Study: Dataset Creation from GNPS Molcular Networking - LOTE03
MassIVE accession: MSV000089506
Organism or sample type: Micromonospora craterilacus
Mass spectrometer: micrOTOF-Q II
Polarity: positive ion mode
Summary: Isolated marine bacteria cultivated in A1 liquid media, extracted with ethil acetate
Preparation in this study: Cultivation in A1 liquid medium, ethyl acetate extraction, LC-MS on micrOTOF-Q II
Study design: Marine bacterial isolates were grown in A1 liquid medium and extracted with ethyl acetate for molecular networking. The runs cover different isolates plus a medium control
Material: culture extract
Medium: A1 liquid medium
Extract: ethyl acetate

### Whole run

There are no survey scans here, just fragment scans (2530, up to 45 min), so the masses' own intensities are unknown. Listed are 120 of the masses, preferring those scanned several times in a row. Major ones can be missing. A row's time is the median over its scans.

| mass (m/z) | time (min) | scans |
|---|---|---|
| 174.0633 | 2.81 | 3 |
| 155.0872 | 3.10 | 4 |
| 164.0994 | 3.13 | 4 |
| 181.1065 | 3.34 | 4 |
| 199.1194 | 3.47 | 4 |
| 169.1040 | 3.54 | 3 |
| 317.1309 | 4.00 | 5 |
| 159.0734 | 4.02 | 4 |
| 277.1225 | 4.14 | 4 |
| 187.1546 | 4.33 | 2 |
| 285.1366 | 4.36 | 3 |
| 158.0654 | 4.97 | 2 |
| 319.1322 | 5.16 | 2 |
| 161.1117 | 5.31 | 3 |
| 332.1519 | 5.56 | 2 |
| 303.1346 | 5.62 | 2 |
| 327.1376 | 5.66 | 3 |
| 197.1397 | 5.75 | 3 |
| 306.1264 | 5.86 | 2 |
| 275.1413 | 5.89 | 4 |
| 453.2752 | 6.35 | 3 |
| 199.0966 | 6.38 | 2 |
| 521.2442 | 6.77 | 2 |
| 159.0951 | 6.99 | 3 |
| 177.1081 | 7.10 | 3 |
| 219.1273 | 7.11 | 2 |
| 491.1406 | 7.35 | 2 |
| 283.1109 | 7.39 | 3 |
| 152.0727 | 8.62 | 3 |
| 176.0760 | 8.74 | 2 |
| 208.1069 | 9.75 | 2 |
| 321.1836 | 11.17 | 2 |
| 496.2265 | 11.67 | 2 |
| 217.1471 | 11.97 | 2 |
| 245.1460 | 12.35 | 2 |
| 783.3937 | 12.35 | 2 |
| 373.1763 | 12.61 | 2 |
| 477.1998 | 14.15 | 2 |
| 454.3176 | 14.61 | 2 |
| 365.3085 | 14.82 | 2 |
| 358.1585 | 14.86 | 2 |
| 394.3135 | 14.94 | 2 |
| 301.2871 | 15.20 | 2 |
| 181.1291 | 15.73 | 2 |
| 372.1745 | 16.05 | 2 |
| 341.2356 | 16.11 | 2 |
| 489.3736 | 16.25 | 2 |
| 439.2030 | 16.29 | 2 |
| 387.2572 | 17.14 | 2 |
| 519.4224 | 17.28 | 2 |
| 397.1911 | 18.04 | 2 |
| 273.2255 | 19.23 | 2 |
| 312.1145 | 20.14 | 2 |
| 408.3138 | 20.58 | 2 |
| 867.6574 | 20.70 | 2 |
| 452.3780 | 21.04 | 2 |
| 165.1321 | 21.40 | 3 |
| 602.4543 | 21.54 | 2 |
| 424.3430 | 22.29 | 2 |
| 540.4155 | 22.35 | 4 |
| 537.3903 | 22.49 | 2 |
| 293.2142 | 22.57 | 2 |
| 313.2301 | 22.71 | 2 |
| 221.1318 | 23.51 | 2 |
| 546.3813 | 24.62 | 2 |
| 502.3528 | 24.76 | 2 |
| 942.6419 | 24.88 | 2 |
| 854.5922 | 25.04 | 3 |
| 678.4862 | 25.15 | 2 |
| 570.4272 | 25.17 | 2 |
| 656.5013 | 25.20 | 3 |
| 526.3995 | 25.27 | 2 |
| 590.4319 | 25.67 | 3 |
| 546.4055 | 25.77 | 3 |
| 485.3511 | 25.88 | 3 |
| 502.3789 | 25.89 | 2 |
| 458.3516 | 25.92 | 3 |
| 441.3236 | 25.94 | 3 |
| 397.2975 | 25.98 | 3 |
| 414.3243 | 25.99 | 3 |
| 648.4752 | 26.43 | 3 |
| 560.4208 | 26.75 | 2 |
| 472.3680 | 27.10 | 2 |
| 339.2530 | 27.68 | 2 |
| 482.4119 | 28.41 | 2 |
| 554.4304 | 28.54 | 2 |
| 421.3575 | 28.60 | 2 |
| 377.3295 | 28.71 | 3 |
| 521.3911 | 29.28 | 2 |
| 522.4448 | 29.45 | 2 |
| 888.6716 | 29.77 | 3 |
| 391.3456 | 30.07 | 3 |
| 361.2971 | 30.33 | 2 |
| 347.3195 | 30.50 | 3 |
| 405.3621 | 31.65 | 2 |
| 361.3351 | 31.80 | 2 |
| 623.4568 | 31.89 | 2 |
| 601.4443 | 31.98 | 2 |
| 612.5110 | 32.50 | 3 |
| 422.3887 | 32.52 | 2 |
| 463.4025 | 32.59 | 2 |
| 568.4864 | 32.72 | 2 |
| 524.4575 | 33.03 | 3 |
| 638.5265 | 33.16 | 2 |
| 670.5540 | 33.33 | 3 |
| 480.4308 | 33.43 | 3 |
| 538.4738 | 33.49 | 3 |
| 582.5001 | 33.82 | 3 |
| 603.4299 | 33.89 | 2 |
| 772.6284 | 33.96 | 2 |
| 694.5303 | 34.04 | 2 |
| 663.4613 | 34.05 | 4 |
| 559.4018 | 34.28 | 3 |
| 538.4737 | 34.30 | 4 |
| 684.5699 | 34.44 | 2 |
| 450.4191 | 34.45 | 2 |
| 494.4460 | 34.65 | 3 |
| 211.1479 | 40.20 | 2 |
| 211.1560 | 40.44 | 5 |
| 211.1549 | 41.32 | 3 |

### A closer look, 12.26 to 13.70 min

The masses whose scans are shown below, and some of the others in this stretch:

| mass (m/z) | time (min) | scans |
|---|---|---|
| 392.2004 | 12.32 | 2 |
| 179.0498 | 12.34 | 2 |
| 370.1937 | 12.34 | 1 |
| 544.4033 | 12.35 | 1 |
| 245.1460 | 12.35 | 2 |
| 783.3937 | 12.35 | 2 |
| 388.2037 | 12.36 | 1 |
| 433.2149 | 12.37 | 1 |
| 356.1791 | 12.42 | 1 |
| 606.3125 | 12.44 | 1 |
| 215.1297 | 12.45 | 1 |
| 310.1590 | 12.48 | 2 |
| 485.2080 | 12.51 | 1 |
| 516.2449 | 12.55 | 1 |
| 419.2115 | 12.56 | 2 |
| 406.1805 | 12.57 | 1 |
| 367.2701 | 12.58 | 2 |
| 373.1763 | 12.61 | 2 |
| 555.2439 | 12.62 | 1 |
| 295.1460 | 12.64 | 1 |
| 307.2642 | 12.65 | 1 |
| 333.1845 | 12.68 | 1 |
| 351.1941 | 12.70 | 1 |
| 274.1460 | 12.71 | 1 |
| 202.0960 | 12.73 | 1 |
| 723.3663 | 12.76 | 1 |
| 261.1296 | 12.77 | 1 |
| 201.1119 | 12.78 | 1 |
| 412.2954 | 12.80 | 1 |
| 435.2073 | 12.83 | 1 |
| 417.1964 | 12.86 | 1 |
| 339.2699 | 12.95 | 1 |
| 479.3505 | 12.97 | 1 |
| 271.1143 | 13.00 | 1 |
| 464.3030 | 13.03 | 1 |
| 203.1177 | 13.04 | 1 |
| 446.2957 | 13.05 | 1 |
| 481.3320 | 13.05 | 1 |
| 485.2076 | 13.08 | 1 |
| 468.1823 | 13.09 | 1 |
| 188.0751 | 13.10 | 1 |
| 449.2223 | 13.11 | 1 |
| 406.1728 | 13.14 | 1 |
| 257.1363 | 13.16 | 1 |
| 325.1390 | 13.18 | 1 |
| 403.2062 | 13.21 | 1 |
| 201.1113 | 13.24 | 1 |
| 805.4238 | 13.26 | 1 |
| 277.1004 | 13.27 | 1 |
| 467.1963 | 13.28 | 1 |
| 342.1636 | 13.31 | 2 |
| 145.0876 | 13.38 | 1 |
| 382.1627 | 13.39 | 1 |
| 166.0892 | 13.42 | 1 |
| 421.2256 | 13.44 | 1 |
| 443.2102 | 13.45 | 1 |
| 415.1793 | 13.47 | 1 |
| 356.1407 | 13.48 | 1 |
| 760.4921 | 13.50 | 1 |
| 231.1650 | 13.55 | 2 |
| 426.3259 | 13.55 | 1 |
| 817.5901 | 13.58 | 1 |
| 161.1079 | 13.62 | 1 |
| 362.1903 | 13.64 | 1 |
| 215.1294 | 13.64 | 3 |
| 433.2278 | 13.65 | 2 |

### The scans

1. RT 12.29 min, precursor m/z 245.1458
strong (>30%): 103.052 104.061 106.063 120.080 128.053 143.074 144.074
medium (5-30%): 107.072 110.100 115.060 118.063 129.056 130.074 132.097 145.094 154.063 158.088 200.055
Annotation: No formula scored well. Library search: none.

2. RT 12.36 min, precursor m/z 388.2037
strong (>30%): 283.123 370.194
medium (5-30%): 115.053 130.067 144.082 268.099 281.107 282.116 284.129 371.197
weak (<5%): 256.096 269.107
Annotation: Losses from the precursor: H2O to 370.194. Formula candidates: C21H27FN3O3+, score 0.87; C22H31NO3P+, score 0.10. The first would be C21H26FN3O3 as [M+H]+. Assuming C21H27FN3O3+: assigned product ions: 370.194 C21H25FN3O2+, 283.123 C17H16FN2O+, 269.107 C16H14FN2O+, 268.099 C16H14NO3+, 256.096 C15H14NO3+, 115.053 C9H7+. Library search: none.

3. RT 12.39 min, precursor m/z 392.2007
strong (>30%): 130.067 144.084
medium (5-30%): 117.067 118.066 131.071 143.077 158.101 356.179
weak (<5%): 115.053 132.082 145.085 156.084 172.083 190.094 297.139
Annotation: Formula candidates: C20H30N3O3S+, score 0.12. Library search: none.

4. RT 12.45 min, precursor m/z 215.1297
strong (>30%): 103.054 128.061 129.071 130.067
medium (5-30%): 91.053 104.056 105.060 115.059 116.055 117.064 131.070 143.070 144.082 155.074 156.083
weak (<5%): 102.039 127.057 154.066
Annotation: Formula candidates: C12H15N4+, score 0.35. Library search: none.

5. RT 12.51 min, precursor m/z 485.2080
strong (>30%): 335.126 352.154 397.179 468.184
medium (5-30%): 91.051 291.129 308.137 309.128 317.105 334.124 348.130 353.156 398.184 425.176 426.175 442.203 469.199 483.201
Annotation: Losses from the precursor: NH3 to 468.184, HNCO to 442.203. Formula candidates: C21H33N4O7S+, score 0.31; C20H34N2NaO10+, score 0.17. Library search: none.

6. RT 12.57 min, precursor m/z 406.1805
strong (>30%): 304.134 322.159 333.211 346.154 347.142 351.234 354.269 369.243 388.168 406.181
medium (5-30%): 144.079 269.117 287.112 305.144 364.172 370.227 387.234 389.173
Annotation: Losses from the precursor: H2O to 388.168. No formula scored well. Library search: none.

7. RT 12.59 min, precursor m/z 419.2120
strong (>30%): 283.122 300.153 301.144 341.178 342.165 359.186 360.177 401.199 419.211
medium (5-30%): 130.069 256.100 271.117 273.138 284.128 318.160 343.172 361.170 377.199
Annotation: Losses from the precursor: H2O to 401.199, C2H2O to 377.199. No formula scored well. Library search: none.

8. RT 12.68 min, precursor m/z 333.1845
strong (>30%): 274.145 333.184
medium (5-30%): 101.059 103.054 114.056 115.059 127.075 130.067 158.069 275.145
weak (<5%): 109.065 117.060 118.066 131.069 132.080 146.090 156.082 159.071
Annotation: Low-mass fragments fit 114.056 C5H8NO2+. Formula candidates: C15H29N2O4S+, score 0.12. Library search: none.

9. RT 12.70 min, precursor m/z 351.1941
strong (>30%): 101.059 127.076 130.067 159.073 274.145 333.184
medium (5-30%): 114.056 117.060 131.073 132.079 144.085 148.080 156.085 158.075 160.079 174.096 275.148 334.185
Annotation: Losses from the precursor: H2O to 333.184. Low-mass fragments fit 114.056 C5H8NO2+. No formula scored well. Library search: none.

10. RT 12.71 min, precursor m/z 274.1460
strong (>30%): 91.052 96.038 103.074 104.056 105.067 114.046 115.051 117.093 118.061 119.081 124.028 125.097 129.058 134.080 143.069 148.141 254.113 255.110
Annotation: Low-mass fragments fit 134.080 C5H12NO3+, 117.093 C6H13O2+. No formula scored well. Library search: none.

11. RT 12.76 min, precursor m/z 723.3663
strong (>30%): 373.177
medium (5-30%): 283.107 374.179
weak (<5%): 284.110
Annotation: No formula scored well. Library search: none.

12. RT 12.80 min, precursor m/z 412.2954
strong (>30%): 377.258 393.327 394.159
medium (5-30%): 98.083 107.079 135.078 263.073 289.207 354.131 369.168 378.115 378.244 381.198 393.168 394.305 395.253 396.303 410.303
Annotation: Losses from the precursor: H2O + NH3 to 377.258. No formula scored well. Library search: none.

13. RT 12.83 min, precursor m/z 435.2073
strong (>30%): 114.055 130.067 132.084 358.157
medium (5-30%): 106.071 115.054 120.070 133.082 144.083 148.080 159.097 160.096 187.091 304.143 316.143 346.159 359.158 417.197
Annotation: Formula candidates: C21H31N4O4S+, score 0.14. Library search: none.

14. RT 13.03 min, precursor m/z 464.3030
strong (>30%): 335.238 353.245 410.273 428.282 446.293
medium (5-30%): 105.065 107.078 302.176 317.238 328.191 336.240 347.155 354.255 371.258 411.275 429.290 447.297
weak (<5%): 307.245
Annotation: Composition C26H42NO6+; not identified further. (p = 1.00). Class: Steroids and steroid derivatives.
Peak assignments:
- 302.176: C18H24NO3+
- 335.238: C24H31O+
- 353.245: C24H33O2+
- 371.258: C24H35O3+ (loss of C2H7NO3)
- 410.273: C26H36NO3+ (loss of 3 H2O)
- 428.282: C26H38NO4+ (loss of 2 H2O)
- 446.293: C26H40NO5+ (loss of H2O)

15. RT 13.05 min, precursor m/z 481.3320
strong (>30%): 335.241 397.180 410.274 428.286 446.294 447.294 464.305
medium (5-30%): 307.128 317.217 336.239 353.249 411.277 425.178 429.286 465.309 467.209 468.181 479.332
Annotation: C26H45N2O6+; most likely C26H41NO6 as [M+NH4]+. No structure assigned. (p = 0.94).
Peak assignments:
- 336.239: C16H34NO6+
- 353.249: C24H33O2+
- 410.274: C26H36NO3+
- 446.294: C26H40NO5+ (loss of H2O + NH3)
- 464.305: C26H42NO6+ (loss of NH3)
Possible structures for C26H41NO6 [M+NH4]+ (probability):
- 7-oxo-glycodeoxycholate, CC(CCC(=O)NCC(=O)O)C1CCC2C3C(=O)CC4CC(O)CCC4(C)C3CC(O)C12C: 0.15
- something else: 0.85

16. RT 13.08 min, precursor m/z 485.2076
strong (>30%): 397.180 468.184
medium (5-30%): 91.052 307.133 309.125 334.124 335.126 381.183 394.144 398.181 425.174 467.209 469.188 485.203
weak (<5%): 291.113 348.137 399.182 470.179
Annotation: Tentative composition C24H29N4O7+. (p = 0.51).
Peak assignments:
- 91.052: C2H7N2O2+
- 291.113: C18H15N2O2+
- 307.133: C20H19O3+
- 348.137: C20H18N3O3+
- 381.183: C22H25N2O4+
- 397.180: C22H25N2O5+ (loss of C2H4N2O2)
- 425.174: C23H25N2O6+ (loss of CH4N2O)
- 485.203: C24H29N4O7+ precursor

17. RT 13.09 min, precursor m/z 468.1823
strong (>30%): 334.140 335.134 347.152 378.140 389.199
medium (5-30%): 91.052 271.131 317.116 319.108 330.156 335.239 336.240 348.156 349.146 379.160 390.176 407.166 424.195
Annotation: Losses from the precursor: CO2 to 424.195. Formula candidates: C21H30N3O7S+, score 0.25. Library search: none.

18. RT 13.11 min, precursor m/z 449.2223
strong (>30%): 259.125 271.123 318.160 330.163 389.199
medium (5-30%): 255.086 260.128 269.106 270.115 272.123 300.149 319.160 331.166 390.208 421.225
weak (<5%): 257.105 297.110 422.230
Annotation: Losses from the precursor: C2H4O2 to 389.199. Formula candidates: C22H33N4O4S+, score 0.30; C25H29N4O4+, score 0.13. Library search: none.

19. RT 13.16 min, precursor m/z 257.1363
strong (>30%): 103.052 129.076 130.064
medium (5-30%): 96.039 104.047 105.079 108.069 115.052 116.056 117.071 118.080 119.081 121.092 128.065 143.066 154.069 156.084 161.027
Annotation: No formula scored well. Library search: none.

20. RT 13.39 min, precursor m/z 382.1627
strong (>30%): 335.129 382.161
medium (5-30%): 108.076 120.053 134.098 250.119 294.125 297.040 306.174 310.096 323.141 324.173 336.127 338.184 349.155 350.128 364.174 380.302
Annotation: Losses from the precursor: C5H8O4 to 250.119. No formula scored well. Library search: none.

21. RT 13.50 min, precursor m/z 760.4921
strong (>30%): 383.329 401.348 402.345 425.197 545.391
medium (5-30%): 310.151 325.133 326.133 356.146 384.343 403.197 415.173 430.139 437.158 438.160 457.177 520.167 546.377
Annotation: Tentative composition C39H70NO13+. This scan alone may not settle the call. (p = 0.78).
Peak assignments:
- 310.151: C12H24NO8+
- 383.329: C27H43O+
- 403.197: C19H31O9+
- 425.197: C18H33O11+
- 438.160: C17H28NO12+

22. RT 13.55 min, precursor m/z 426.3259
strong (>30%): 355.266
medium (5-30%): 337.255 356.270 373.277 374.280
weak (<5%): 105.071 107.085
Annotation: [M+NH4]+ of C24H40O5: cholic acid, CC(CCC(=O)O)C1CCC2C3C(O)CC4CC(O)CCC4(C)C3CC(O)C12C, or an isomer much like it. (p = 0.97).
Peak assignments:
- 337.255: C24H33O+
- 355.266: C24H35O2+
- 373.277: C24H37O3+ (loss of 2 H2O + NH3)
Possible structures for C24H40O5 [M+NH4]+ (probability):
- cholic acid, CC(CCC(=O)O)C1CCC2C3C(O)CC4CC(O)CCC4(C)C3CC(O)C12C: 0.22
- Muricholic acid, CC(CCC(=O)O)C1CCC2C3C(O)C(O)C4CC(O)CCC4(C)C3CCC12C: 0.10
- CC(CCC(=O)O)C1C(O)CC2C3C(O)CC4CCCCC4(C)C3CC(O)C21C: 0.07
- CC(CCC(=O)O)C1CC(O)C2C3CCC4CC(O)CCC4(C)C3C(O)CC12C: 0.05
- 1,3,12-Trihydroxycholan-24-oic acid, CC(CCC(=O)O)C1CCC2C3CCC4CC(O)CC(O)C4(C)C3CC(O)C12C: 0.04
- something else: 0.52

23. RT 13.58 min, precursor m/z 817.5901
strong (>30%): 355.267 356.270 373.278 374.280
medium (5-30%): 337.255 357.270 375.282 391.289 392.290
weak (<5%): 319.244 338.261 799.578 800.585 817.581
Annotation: Appears at about the same time as scan 22, and the two masses fit one molecule, C24H40O5, as [M+NH4]+ there and [2M+H]+ here. The ion is then C48H81O10+.
Peak assignments:
- 337.255: C24H33O+
- 355.267: C24H35O2+
- 373.278: C24H37O3+
- 391.289: C24H39O4+
- 817.581: C48H81O10+ precursor

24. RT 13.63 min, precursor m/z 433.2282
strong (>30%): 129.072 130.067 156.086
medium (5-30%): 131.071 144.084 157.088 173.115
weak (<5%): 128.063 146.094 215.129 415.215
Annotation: Formula candidates: C22H33N4O3S+, score 0.16. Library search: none.

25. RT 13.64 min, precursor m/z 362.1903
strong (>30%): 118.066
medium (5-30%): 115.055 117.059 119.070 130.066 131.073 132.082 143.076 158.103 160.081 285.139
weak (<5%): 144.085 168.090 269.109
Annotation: Formula candidates: C19H28N3O2S+, score 0.25. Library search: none.

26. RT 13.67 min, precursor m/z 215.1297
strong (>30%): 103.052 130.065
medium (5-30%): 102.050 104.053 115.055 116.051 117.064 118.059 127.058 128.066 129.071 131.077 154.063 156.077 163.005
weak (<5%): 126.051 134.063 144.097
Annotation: No formula scored well. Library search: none.

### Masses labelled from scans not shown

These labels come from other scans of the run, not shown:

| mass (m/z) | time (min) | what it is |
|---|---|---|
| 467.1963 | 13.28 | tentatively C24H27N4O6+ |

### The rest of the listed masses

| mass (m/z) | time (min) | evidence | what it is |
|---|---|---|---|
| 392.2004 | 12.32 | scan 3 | unknown |
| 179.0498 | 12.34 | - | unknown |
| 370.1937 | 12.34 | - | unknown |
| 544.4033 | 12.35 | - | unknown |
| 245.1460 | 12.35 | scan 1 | unknown |
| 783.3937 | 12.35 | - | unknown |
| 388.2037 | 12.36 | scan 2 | unknown |
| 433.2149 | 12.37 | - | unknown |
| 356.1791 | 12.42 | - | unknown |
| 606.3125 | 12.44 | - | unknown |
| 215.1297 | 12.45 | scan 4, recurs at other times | unknown (perhaps background, or a peak's tail) |
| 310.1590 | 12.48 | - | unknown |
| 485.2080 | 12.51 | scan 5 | unknown |
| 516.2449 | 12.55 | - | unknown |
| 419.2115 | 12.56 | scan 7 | unknown |
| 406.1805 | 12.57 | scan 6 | unknown |
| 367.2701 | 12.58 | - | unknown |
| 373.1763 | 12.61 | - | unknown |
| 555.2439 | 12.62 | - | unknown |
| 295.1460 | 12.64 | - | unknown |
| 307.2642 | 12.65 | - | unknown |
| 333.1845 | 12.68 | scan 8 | unknown |
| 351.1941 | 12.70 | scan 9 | unknown |
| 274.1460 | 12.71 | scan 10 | unknown |
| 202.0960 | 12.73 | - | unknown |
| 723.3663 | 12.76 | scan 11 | unknown |
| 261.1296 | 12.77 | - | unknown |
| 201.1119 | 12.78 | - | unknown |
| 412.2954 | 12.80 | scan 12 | unknown |
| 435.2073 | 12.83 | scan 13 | unknown |
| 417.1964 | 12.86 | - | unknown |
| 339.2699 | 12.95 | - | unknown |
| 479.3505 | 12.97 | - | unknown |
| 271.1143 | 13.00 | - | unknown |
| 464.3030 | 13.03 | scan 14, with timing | probably [M+H]+ of the molecule that gives 481.3320 (C26H41NO6) |
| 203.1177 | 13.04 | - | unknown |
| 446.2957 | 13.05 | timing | probably [M+H-H2O]+ of the molecule that gives 481.3320 (C26H41NO6) |
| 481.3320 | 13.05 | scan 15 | probably C26H41NO6 [M+NH4]+ |
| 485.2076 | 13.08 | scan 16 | tentatively C24H29N4O7+ |
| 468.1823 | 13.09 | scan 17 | unknown |
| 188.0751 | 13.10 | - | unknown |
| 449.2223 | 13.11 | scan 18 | unknown |
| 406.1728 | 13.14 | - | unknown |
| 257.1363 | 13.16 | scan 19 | unknown |
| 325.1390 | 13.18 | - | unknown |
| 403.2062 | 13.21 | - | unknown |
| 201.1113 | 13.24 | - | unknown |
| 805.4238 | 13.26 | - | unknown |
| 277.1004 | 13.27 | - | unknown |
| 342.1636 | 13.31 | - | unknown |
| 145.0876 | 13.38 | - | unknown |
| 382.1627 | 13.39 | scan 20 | unknown |
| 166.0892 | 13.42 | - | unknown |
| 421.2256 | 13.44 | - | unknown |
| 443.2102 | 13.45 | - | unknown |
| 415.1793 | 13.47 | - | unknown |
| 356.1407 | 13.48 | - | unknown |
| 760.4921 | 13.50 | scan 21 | tentatively C39H70NO13+ |
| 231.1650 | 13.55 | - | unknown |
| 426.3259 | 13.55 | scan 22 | cholic acid or an isomer, C24H40O5 [M+NH4]+ |
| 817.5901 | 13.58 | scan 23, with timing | probably [2M+H]+ of the molecule that gives 426.3259 (cholic acid or an isomer) |
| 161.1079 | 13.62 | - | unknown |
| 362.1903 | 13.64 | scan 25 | unknown |
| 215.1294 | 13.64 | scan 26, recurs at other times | unknown (perhaps background, or a peak's tail) |
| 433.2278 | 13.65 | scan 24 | unknown |

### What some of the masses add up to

- At 13.05 min, 3 masses probably come from one molecule, C26H41NO6: 481.3320 [M+NH4]+, 464.3030 [M+H]+ and 446.2957 [M+H-H2O]+.
- At 13.55 min, 2 masses probably come from one molecule, cholic acid or an isomer (C24H40O5): 426.3259 [M+NH4]+ and 817.5901 [2M+H]+.